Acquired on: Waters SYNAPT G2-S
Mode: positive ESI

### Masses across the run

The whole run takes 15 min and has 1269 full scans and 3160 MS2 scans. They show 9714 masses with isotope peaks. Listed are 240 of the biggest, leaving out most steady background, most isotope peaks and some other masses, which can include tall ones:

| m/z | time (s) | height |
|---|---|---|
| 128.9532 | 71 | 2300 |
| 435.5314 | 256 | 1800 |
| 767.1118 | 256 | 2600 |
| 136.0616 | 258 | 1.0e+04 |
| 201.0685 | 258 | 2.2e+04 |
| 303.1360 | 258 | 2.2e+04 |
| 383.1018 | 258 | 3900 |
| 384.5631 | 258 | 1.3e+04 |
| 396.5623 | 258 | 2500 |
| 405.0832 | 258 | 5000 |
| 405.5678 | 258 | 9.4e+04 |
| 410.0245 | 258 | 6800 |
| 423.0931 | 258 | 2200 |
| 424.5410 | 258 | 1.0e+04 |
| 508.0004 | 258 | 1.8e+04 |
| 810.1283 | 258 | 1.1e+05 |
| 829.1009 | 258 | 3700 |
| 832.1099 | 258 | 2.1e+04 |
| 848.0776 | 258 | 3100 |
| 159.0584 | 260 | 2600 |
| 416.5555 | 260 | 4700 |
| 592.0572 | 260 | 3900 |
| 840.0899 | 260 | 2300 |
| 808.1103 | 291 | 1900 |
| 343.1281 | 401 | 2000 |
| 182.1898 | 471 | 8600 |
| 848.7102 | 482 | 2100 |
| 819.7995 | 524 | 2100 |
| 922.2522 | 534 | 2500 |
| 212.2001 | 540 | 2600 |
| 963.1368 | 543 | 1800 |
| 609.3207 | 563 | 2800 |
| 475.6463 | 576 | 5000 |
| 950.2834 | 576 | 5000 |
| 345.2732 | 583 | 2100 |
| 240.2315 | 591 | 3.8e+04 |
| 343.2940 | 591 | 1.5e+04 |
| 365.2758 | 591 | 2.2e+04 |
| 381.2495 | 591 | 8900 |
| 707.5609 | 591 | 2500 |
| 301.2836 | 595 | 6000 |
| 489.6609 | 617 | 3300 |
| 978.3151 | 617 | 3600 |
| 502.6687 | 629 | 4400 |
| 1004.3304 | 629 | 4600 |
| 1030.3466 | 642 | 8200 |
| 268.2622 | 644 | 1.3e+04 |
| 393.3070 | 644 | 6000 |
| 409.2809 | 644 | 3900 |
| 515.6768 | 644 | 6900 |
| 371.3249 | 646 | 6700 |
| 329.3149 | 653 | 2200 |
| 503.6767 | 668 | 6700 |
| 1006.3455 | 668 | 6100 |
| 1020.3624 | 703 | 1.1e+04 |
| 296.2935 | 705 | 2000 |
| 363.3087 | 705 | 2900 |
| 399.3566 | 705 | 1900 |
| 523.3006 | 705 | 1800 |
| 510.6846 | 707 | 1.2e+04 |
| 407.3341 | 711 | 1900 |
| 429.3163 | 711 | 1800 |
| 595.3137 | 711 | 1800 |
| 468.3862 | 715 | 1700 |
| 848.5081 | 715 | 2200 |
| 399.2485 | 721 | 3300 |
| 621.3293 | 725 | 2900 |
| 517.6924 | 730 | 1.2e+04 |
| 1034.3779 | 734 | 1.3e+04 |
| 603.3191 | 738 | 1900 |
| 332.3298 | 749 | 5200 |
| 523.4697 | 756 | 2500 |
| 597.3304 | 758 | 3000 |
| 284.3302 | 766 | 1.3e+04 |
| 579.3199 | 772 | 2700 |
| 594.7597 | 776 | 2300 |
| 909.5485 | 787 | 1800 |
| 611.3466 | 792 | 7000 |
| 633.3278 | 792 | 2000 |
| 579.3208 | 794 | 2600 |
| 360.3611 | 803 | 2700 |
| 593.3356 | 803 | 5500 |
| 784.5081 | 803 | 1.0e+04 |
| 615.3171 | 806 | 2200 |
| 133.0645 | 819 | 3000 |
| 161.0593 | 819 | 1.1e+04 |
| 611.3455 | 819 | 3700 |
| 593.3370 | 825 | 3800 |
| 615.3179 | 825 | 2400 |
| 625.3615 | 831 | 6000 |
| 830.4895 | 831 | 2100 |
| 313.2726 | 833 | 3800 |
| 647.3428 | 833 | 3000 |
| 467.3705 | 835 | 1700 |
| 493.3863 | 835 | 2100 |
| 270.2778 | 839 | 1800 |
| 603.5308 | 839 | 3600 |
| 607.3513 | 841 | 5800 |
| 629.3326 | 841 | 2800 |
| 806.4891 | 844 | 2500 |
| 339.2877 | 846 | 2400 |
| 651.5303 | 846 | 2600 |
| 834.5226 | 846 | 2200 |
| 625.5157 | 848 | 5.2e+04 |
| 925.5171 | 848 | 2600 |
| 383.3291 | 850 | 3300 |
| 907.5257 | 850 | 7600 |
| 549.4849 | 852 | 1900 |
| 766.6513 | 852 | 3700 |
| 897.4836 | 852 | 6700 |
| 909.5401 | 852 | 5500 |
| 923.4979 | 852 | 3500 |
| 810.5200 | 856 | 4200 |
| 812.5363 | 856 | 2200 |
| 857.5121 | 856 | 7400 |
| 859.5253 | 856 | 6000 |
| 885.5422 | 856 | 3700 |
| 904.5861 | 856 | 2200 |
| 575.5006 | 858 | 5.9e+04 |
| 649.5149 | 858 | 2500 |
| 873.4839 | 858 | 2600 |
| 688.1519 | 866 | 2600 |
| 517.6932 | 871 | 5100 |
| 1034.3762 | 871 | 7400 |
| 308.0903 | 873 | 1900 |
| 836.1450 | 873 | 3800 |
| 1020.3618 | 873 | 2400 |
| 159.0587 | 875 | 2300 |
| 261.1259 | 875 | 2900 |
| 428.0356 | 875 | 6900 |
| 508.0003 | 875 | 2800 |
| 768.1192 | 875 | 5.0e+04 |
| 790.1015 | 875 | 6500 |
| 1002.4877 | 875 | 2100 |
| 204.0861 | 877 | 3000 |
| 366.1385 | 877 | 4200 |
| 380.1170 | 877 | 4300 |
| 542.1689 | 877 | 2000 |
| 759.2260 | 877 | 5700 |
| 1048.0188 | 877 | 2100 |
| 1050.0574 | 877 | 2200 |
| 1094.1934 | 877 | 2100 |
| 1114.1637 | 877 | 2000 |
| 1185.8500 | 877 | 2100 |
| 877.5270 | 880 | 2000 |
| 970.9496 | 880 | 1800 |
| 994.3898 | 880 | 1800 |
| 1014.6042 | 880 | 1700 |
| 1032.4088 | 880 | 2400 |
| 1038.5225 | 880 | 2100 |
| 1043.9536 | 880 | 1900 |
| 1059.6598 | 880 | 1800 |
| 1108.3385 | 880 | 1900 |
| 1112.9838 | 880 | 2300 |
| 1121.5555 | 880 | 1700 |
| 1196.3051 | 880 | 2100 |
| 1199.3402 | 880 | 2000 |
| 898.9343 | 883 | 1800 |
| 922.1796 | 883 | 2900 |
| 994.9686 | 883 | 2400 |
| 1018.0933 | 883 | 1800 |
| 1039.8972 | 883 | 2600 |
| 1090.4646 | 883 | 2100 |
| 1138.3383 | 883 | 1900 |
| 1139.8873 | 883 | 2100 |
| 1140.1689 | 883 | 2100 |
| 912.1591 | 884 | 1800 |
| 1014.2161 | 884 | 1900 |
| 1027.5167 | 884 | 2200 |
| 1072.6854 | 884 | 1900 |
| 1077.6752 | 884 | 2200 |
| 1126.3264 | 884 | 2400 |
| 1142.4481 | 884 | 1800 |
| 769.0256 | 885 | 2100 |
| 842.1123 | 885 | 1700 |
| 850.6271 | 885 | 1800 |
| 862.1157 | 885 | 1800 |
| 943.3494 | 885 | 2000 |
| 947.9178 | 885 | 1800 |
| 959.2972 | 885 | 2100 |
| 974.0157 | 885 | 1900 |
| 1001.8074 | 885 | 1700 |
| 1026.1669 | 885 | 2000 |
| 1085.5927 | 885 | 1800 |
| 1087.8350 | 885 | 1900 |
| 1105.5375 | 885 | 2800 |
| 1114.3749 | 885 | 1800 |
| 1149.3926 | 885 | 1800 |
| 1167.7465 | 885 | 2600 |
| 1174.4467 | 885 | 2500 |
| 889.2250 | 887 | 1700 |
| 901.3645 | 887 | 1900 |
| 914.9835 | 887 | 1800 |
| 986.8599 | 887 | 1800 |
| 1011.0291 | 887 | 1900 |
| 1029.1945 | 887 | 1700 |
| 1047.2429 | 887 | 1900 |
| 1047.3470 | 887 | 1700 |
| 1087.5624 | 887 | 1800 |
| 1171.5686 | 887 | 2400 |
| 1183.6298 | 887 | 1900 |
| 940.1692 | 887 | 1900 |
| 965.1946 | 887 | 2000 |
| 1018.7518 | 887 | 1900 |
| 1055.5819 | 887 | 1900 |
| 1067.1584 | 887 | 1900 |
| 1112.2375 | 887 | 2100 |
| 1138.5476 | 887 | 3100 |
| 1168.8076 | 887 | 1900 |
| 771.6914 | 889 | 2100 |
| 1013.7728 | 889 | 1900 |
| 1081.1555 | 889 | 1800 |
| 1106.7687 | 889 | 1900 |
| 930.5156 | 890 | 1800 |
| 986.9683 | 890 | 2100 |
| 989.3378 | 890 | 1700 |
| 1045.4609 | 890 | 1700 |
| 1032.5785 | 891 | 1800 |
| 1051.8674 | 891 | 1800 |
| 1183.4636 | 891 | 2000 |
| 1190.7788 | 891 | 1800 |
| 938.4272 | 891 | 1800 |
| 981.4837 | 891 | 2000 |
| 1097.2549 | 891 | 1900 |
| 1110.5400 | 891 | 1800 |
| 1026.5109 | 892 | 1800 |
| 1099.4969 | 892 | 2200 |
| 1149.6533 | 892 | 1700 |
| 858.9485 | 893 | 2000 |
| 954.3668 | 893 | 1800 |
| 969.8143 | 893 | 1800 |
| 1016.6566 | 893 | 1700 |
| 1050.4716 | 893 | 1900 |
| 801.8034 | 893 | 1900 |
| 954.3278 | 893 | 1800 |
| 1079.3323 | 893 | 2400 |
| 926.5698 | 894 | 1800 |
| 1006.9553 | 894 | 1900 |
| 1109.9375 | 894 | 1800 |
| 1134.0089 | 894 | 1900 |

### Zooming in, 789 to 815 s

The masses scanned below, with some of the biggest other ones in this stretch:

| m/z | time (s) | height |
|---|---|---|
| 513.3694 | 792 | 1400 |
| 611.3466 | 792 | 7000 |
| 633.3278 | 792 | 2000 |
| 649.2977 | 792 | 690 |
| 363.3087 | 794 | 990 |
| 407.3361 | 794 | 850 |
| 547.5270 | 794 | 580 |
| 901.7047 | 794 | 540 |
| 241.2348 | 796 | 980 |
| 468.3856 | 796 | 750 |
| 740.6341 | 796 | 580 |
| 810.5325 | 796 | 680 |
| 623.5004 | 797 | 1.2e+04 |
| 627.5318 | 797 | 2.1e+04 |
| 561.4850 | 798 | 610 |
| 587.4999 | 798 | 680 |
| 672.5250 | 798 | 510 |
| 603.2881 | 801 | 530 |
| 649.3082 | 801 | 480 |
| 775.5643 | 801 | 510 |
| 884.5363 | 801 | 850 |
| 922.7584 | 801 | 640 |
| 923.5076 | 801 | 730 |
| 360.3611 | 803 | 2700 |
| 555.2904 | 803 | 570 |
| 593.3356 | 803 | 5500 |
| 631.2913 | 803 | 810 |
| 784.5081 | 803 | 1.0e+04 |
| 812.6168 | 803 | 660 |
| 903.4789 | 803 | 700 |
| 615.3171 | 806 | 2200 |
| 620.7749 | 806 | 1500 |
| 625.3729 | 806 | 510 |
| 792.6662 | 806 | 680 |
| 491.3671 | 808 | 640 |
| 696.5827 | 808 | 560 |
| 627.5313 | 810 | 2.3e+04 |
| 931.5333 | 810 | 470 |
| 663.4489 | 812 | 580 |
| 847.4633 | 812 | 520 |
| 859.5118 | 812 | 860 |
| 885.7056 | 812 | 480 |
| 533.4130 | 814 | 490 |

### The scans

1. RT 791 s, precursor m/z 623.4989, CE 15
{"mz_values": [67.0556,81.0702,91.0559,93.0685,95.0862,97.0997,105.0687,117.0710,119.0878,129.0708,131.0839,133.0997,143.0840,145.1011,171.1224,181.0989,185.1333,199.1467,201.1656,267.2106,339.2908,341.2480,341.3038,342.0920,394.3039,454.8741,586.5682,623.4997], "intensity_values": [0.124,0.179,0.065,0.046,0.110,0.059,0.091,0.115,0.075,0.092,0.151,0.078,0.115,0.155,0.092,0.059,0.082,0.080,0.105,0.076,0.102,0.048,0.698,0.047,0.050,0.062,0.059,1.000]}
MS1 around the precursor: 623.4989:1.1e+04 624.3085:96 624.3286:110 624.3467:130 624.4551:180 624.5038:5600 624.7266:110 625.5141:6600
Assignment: Best ion formula, uncertain: C39H68NaO4+. This ion alone may not settle the call. (p = 0.68).
Peaks:
67.0556 = C5H7+
81.0702 = C6H9+
95.0862 = C7H11+
97.0997 = C7H13+
117.0710 = C9H9+
129.0708 = C10H9+
145.1011 = C11H13+
185.1333 = C14H17+
267.2106 = C20H27+
339.2908 = C21H39O3+
341.2480 = C23H33O2+
341.3038 = C21H41O3+
623.4997 = C39H68NaO4+ precursor

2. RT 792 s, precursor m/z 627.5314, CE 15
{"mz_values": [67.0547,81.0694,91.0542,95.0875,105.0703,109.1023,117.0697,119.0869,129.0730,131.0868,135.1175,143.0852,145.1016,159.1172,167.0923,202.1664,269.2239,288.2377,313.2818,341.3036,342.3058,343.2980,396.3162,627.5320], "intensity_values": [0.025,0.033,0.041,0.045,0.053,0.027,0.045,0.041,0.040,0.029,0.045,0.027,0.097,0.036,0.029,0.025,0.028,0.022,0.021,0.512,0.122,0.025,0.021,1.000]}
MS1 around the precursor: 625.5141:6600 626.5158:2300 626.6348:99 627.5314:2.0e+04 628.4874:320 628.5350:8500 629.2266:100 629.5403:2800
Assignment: Best ion formula, uncertain: C41H71O4+.
Peaks:
67.0547 = C5H7+
81.0694 = C6H9+
91.0542 = C7H7+
105.0703 = C8H9+
109.1023 = C8H13+
117.0697 = C9H9+
119.0869 = C9H11+
131.0868 = C10H11+
135.1175 = C10H15+
143.0852 = C11H11+
145.1016 = C11H13+
159.1172 = C12H15+
269.2239 = C20H29+
341.3036 = C21H41O3+
343.2980 = C24H39O+
627.5320 = C41H71O4+ precursor

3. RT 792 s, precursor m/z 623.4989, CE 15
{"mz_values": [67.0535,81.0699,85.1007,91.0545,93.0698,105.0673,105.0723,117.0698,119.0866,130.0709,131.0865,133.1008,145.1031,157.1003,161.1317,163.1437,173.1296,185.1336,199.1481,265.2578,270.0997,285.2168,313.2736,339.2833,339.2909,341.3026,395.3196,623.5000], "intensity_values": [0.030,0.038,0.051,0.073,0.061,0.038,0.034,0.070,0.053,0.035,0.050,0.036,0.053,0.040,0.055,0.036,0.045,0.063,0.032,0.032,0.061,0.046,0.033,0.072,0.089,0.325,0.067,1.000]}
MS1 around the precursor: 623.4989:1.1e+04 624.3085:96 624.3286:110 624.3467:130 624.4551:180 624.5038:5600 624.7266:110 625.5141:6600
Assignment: Best ion formula, uncertain: C39H68NaO4+. This ion alone may not settle the call. (p = 0.62).
Peaks:
81.0699 = C6H9+
85.1007 = C6H13+
91.0545 = C7H7+
93.0698 = C7H9+
117.0698 = C9H9+
119.0866 = C9H11+
131.0865 = C10H11+
133.1008 = C10H13+
157.1003 = C12H13+
161.1317 = C12H17+
185.1336 = C14H17+
199.1481 = C15H19+
313.2736 = C19H37O3+
339.2833 = C19H40NaO3+
339.2909 = C21H39O3+
341.3026 = C21H41O3+
623.5000 = C39H68NaO4+ precursor

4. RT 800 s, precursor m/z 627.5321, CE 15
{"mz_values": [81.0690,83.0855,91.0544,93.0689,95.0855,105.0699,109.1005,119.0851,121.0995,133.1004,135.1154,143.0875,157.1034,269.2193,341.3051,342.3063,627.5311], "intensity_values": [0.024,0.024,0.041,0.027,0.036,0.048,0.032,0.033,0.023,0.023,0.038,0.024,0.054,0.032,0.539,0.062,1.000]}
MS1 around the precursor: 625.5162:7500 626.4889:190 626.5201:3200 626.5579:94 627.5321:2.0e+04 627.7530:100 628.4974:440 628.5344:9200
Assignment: Best ion formula, uncertain: C41H71O4+.
Peaks:
81.0690 = C6H9+
83.0855 = C6H11+
91.0544 = C7H7+
93.0689 = C7H9+
95.0855 = C7H11+
105.0699 = C8H9+
109.1005 = C8H13+
119.0851 = C9H11+
121.0995 = C9H13+
133.1004 = C10H13+
135.1154 = C10H15+
341.3051 = C21H41O3+
627.5311 = C41H71O4+ precursor

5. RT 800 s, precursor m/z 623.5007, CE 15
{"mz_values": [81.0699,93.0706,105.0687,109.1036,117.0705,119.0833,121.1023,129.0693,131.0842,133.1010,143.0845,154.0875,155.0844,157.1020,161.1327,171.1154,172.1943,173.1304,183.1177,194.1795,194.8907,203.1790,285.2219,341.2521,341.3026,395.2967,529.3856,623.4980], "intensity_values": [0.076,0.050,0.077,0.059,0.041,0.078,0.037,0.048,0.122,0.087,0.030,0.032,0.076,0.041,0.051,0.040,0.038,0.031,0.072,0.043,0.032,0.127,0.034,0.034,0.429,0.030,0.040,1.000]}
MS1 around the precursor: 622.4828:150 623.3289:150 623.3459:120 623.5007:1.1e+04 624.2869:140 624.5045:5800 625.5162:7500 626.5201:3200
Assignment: Best ion formula, uncertain: C41H67O4+. A better scan would help confirm this. (p = 0.72).
Peaks:
81.0699 = C6H9+
93.0706 = C7H9+
105.0687 = C8H9+
117.0705 = C9H9+
119.0833 = C9H11+
121.1023 = C9H13+
129.0693 = C10H9+
131.0842 = C10H11+
133.1010 = C10H13+
143.0845 = C11H11+
155.0844 = C12H11+
157.1020 = C12H13+
161.1327 = C12H17+
171.1154 = C13H15+
173.1304 = C13H17+
183.1177 = C14H15+
203.1790 = C15H23+
285.2219 = C20H29O+
341.3026 = C21H41O3+
395.2967 = C27H39O2+
623.4980 = C41H67O4+ precursor

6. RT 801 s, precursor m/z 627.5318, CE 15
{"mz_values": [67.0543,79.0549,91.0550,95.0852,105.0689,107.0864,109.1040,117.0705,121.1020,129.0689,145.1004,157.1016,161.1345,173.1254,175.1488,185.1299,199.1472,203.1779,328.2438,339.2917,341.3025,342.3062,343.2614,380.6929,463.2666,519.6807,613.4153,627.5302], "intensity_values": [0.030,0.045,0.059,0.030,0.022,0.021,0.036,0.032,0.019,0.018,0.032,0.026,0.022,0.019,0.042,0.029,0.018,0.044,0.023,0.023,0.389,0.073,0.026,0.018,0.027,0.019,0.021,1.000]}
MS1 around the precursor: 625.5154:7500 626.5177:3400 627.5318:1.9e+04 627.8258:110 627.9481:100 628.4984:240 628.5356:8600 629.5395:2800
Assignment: Best ion formula, uncertain: C41H71O4+.
Peaks:
67.0543 = C5H7+
79.0549 = C6H7+
91.0550 = C7H7+
95.0852 = C7H11+
105.0689 = C8H9+
107.0864 = C8H11+
117.0705 = C9H9+
121.1020 = C9H13+
129.0689 = C10H9+
145.1004 = C11H13+
157.1016 = C12H13+
175.1488 = C13H19+
185.1299 = C14H17+
199.1472 = C15H19+
203.1779 = C15H23+
339.2917 = C21H39O3+
341.3025 = C21H41O3+
343.2614 = C23H35O2+
627.5302 = C41H71O4+ precursor

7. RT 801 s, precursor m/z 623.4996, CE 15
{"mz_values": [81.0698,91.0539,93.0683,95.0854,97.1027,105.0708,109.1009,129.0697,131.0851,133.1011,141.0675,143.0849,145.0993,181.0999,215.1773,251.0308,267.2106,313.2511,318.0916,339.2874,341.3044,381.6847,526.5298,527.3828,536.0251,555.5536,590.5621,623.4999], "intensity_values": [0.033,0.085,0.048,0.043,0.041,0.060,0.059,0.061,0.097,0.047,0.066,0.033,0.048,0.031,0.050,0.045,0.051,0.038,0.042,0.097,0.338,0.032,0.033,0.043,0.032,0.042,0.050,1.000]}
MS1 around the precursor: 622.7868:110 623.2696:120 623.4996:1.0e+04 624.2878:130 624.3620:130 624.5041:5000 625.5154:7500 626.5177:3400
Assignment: Best ion formula, uncertain: C41H67O4+. A better scan would help confirm this. (p = 0.72).
Peaks:
81.0698 = C6H9+
91.0539 = C7H7+
93.0683 = C7H9+
95.0854 = C7H11+
97.1027 = C7H13+
105.0708 = C8H9+
109.1009 = C8H13+
129.0697 = C10H9+
131.0851 = C10H11+
133.1011 = C10H13+
141.0675 = C11H9+
143.0849 = C11H11+
145.0993 = C11H13+
181.0999 = C14H13+
215.1773 = C16H23+
267.2106 = C20H27+
313.2511 = C22H33O+
339.2874 = C21H39O3+
341.3044 = C21H41O3+
623.4999 = C41H67O4+ precursor

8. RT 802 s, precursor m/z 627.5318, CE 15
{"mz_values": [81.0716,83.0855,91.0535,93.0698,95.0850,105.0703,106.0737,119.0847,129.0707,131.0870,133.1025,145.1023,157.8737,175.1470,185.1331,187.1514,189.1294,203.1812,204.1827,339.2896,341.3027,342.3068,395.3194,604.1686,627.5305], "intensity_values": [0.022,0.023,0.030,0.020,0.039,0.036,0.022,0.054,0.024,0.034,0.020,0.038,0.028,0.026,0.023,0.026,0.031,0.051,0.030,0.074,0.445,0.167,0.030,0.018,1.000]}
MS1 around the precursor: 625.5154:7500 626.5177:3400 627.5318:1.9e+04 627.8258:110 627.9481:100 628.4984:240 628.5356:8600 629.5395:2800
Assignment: Best ion formula, uncertain: C41H71O4+.
Peaks:
83.0855 = C6H11+
91.0535 = C7H7+
93.0698 = C7H9+
95.0850 = C7H11+
105.0703 = C8H9+
119.0847 = C9H11+
129.0707 = C10H9+
133.1025 = C10H13+
145.1023 = C11H13+
175.1470 = C13H19+
185.1331 = C14H17+
339.2896 = C21H39O3+
341.3027 = C21H41O3+
627.5305 = C41H71O4+ precursor

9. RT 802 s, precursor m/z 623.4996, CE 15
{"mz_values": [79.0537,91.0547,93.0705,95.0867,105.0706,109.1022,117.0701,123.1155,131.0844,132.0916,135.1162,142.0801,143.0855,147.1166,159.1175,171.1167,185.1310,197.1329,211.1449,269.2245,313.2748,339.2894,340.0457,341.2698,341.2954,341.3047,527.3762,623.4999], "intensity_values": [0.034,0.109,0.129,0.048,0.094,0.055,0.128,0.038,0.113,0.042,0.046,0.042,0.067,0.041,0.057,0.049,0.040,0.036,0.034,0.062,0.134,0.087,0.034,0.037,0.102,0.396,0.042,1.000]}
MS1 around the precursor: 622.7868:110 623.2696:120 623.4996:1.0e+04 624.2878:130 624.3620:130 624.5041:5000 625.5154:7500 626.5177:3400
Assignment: Best ion formula, uncertain: C41H67O4+. A better scan would help confirm this. (p = 0.72).
Peaks:
79.0537 = C6H7+
91.0547 = C7H7+
93.0705 = C7H9+
95.0867 = C7H11+
105.0706 = C8H9+
109.1022 = C8H13+
117.0701 = C9H9+
123.1155 = C9H15+
131.0844 = C10H11+
135.1162 = C10H15+
143.0855 = C11H11+
147.1166 = C11H15+
159.1175 = C12H15+
171.1167 = C13H15+
185.1310 = C14H17+
197.1329 = C15H17+
211.1449 = C16H19+
269.2245 = C20H29+
313.2748 = C19H37O3+
339.2894 = C21H39O3+
341.2698 = C20H37O4+
341.3047 = C21H41O3+
623.4999 = C41H67O4+ precursor

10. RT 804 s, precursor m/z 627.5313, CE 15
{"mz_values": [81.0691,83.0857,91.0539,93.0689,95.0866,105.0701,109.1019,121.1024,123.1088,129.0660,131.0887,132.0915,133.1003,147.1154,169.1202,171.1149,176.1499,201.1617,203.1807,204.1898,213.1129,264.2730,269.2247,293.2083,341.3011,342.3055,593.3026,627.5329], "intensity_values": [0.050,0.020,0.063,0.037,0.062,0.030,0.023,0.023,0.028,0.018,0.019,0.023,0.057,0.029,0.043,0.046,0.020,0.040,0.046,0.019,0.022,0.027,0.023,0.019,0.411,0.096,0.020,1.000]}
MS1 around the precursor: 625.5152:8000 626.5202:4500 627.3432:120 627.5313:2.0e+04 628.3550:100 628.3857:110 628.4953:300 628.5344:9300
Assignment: Best ion formula, uncertain: C41H71O4+. A better scan would help confirm this. (p = 0.72).
Peaks:
81.0691 = C6H9+
83.0857 = C6H11+
91.0539 = C7H7+
93.0689 = C7H9+
95.0866 = C7H11+
105.0701 = C8H9+
109.1019 = C8H13+
121.1024 = C9H13+
133.1003 = C10H13+
147.1154 = C11H15+
169.1202 = C10H17O2+
171.1149 = C13H15+
201.1617 = C15H21+
203.1807 = C15H23+
213.1129 = C11H17O4+
269.2247 = C20H29+
293.2083 = C18H29O3+
341.3011 = C21H41O3+
627.5329 = C41H71O4+ precursor

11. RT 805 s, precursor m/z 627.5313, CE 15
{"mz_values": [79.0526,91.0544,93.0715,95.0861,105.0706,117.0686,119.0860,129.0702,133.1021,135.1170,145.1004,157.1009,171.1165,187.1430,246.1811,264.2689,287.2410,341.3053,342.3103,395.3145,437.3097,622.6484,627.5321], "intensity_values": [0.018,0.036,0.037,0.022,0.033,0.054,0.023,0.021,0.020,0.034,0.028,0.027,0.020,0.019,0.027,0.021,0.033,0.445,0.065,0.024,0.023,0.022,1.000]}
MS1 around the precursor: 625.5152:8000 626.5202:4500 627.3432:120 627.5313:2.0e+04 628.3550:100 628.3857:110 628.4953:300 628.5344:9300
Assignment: Best ion formula, uncertain: C41H71O4+. (p = 0.57).
Peaks:
79.0526 = C6H7+
91.0544 = C7H7+
95.0861 = C7H11+
105.0706 = C8H9+
117.0686 = C9H9+
119.0860 = C9H11+
129.0702 = C10H9+
133.1021 = C10H13+
135.1170 = C10H15+
145.1004 = C11H13+
157.1009 = C12H13+
171.1165 = C13H15+
341.3053 = C21H41O3+
395.3145 = C24H43O4+
627.5321 = C41H71O4+ precursor

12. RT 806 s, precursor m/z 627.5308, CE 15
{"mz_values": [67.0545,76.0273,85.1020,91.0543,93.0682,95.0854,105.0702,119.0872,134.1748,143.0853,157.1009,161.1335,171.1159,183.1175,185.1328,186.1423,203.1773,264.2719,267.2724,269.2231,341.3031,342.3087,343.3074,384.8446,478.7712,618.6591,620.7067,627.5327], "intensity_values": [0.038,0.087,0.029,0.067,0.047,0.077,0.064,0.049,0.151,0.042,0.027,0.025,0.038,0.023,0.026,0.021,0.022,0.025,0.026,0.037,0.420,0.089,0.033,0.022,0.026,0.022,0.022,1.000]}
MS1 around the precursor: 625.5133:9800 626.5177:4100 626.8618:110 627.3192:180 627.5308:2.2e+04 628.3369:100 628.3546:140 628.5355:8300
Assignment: Best ion formula, uncertain: C41H71O4+. A better scan would help confirm this. (p = 0.72).
Peaks:
67.0545 = C5H7+
85.1020 = C6H13+
91.0543 = C7H7+
93.0682 = C7H9+
95.0854 = C7H11+
105.0702 = C8H9+
143.0853 = C11H11+
157.1009 = C12H13+
161.1335 = C12H17+
171.1159 = C13H15+
183.1175 = C14H15+
185.1328 = C14H17+
203.1773 = C15H23+
269.2231 = C20H29+
341.3031 = C21H41O3+
627.5327 = C41H71O4+ precursor

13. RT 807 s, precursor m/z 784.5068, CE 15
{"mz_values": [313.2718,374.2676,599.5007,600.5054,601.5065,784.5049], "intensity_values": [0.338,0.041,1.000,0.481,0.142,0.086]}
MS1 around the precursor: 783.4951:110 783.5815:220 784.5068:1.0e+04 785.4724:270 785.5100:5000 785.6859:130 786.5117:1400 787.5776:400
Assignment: phosphatidylserine; PS 36:4; C42H74NO10P; [M+H]+.
Peaks:
313.2718 = C19H37O3+
374.2676 = C23H36NO3+
599.5007 = C39H67O4+
784.5049 = C42H75NO10P+ precursor

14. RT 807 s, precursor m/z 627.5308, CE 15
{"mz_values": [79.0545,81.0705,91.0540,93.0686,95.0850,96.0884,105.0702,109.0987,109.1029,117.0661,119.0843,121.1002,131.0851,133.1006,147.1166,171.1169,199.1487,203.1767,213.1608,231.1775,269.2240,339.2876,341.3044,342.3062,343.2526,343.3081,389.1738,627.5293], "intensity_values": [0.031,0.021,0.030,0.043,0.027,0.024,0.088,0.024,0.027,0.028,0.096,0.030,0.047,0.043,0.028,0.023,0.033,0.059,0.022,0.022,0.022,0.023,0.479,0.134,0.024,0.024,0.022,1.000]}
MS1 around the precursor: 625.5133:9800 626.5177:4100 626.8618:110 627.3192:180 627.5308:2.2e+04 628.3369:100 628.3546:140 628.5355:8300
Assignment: Best ion formula, uncertain: C41H71O4+.
Peaks:
79.0545 = C6H7+
81.0705 = C6H9+
91.0540 = C7H7+
93.0686 = C7H9+
95.0850 = C7H11+
105.0702 = C8H9+
119.0843 = C9H11+
121.1002 = C9H13+
131.0851 = C10H11+
133.1006 = C10H13+
147.1166 = C11H15+
171.1169 = C13H15+
199.1487 = C15H19+
203.1767 = C15H23+
213.1608 = C16H21+
269.2240 = C20H29+
339.2876 = C21H39O3+
341.3044 = C21H41O3+
627.5293 = C41H71O4+ precursor

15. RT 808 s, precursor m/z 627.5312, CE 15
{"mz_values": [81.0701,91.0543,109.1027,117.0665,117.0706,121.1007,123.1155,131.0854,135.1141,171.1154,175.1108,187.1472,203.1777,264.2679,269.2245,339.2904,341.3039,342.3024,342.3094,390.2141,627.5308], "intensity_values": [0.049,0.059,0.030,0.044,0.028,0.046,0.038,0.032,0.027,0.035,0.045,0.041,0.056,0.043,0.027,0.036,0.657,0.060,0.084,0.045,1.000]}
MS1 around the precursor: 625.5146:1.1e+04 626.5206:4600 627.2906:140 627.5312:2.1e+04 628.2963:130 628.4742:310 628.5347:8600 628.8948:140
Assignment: Best ion formula, uncertain: C41H71O4+. A better scan would help confirm this. (p = 0.72).
Peaks:
81.0701 = C6H9+
91.0543 = C7H7+
117.0706 = C9H9+
121.1007 = C9H13+
123.1155 = C9H15+
131.0854 = C10H11+
171.1154 = C13H15+
175.1108 = C12H15O+
187.1472 = C14H19+
203.1777 = C15H23+
269.2245 = C20H29+
339.2904 = C21H39O3+
341.3039 = C21H41O3+
627.5308 = C41H71O4+ precursor

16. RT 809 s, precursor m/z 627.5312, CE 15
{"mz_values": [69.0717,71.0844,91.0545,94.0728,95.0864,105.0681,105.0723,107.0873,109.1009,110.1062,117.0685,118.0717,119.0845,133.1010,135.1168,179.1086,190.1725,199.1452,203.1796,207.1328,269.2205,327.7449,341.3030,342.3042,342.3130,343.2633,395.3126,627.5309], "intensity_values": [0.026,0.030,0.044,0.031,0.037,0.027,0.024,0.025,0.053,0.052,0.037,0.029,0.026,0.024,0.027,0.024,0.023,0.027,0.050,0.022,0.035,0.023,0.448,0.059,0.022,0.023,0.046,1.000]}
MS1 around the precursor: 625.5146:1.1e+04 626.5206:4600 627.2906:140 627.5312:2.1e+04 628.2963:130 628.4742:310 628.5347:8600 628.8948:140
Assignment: Best ion formula, uncertain: C41H71O4+. A better scan would help confirm this. (p = 0.72).
Peaks:
71.0844 = C5H11+
91.0545 = C7H7+
95.0864 = C7H11+
105.0681 = C8H9+
109.1009 = C8H13+
117.0685 = C9H9+
119.0845 = C9H11+
133.1010 = C10H13+
135.1168 = C10H15+
199.1452 = C15H19+
203.1796 = C15H23+
341.3030 = C21H41O3+
343.2633 = C23H35O2+
395.3126 = C24H43O4+
627.5309 = C41H71O4+ precursor

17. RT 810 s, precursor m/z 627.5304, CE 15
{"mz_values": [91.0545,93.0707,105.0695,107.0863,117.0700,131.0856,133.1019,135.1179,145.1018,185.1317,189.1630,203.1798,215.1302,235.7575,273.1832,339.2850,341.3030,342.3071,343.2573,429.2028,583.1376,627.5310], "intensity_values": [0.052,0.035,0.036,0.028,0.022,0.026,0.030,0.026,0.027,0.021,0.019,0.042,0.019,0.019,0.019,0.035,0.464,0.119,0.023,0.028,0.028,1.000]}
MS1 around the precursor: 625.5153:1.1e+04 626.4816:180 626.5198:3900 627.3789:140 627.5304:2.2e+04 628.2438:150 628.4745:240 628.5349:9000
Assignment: Best ion formula, uncertain: C41H71O4+. A better scan would help confirm this. (p = 0.72).
Peaks:
91.0545 = C7H7+
93.0707 = C7H9+
105.0695 = C8H9+
107.0863 = C8H11+
117.0700 = C9H9+
131.0856 = C10H11+
133.1019 = C10H13+
135.1179 = C10H15+
145.1018 = C11H13+
185.1317 = C14H17+
189.1630 = C14H21+
203.1798 = C15H23+
273.1832 = C18H25O2+
339.2850 = C21H39O3+
341.3030 = C21H41O3+
627.5310 = C41H71O4+ precursor

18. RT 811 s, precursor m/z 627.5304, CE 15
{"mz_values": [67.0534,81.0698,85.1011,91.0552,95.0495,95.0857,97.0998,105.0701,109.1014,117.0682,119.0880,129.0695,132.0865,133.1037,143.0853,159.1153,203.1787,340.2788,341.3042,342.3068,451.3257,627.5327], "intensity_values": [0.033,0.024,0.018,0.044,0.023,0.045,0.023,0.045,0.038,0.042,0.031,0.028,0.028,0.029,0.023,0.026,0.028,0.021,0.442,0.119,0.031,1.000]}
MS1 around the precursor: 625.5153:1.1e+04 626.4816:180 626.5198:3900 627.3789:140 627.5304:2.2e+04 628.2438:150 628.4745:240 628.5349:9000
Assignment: Best ion formula, uncertain: C41H71O4+.
Peaks:
67.0534 = C5H7+
81.0698 = C6H9+
85.1011 = C6H13+
91.0552 = C7H7+
95.0495 = C6H7O+
95.0857 = C7H11+
97.0998 = C7H13+
105.0701 = C8H9+
109.1014 = C8H13+
117.0682 = C9H9+
129.0695 = C10H9+
143.0853 = C11H11+
159.1153 = C12H15+
203.1787 = C15H23+
341.3042 = C21H41O3+
627.5327 = C41H71O4+ precursor

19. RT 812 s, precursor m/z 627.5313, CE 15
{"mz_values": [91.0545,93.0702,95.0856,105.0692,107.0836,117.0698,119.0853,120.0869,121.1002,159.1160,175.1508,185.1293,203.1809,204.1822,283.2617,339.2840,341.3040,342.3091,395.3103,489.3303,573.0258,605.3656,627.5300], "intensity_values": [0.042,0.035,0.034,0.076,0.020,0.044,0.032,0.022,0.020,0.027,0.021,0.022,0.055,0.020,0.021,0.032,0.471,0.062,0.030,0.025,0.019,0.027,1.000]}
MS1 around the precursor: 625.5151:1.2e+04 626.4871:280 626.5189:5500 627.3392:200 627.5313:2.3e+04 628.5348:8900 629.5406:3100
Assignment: Best ion formula, uncertain: C41H71O4+.
Peaks:
91.0545 = C7H7+
93.0702 = C7H9+
95.0856 = C7H11+
105.0692 = C8H9+
107.0836 = C8H11+
117.0698 = C9H9+
119.0853 = C9H11+
121.1002 = C9H13+
159.1160 = C12H15+
203.1809 = C15H23+
283.2617 = C18H35O2+
339.2840 = C21H39O3+
341.3040 = C21H41O3+
395.3103 = C24H43O4+
627.5300 = C41H71O4+ precursor

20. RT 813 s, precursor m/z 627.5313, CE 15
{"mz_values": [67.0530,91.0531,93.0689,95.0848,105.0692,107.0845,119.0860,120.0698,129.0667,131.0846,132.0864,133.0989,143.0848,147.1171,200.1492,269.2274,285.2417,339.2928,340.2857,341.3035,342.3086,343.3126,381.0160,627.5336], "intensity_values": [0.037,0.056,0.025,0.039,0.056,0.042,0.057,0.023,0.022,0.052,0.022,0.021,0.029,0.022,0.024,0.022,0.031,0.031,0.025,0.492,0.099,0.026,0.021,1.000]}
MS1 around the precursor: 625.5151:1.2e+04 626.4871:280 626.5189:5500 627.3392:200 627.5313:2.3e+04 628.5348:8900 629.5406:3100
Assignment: Best ion formula, uncertain: C41H71O4+.
Peaks:
67.0530 = C5H7+
91.0531 = C7H7+
93.0689 = C7H9+
95.0848 = C7H11+
105.0692 = C8H9+
107.0845 = C8H11+
119.0860 = C9H11+
131.0846 = C10H11+
133.0989 = C10H13+
143.0848 = C11H11+
147.1171 = C11H15+
269.2274 = C20H29+
285.2417 = C17H33O3+
341.3035 = C21H41O3+
627.5336 = C41H71O4+ precursor

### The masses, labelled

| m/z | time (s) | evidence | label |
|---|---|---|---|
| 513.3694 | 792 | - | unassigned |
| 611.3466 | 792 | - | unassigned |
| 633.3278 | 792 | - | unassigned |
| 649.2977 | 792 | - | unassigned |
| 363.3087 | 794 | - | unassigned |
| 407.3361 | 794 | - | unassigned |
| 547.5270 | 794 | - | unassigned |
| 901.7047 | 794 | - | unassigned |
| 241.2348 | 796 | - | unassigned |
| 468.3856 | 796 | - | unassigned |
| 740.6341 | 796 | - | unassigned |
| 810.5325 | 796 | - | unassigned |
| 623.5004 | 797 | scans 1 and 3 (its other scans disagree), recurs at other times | tentatively C39H68NaO4+ (perhaps background, or a peak's tail) |
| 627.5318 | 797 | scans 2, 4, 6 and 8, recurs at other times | tentatively C41H71O4+ (perhaps background, or a peak's tail) |
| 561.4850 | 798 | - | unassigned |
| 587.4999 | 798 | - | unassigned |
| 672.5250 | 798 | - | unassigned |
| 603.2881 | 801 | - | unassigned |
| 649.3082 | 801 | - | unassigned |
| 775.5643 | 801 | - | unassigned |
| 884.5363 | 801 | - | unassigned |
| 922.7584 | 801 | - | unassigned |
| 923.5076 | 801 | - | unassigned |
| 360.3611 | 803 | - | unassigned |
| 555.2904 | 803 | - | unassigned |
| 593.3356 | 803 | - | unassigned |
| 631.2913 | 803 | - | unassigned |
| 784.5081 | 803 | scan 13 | PS 36:4, C42H74NO10P [M+H]+ |
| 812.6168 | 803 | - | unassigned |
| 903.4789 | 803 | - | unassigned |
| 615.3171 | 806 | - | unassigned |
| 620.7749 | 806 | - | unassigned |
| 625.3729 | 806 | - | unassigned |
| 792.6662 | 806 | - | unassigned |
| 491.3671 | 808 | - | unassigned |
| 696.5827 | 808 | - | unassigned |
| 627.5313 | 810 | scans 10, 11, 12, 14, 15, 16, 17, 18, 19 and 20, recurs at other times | tentatively C41H71O4+ (perhaps background, or a peak's tail) |
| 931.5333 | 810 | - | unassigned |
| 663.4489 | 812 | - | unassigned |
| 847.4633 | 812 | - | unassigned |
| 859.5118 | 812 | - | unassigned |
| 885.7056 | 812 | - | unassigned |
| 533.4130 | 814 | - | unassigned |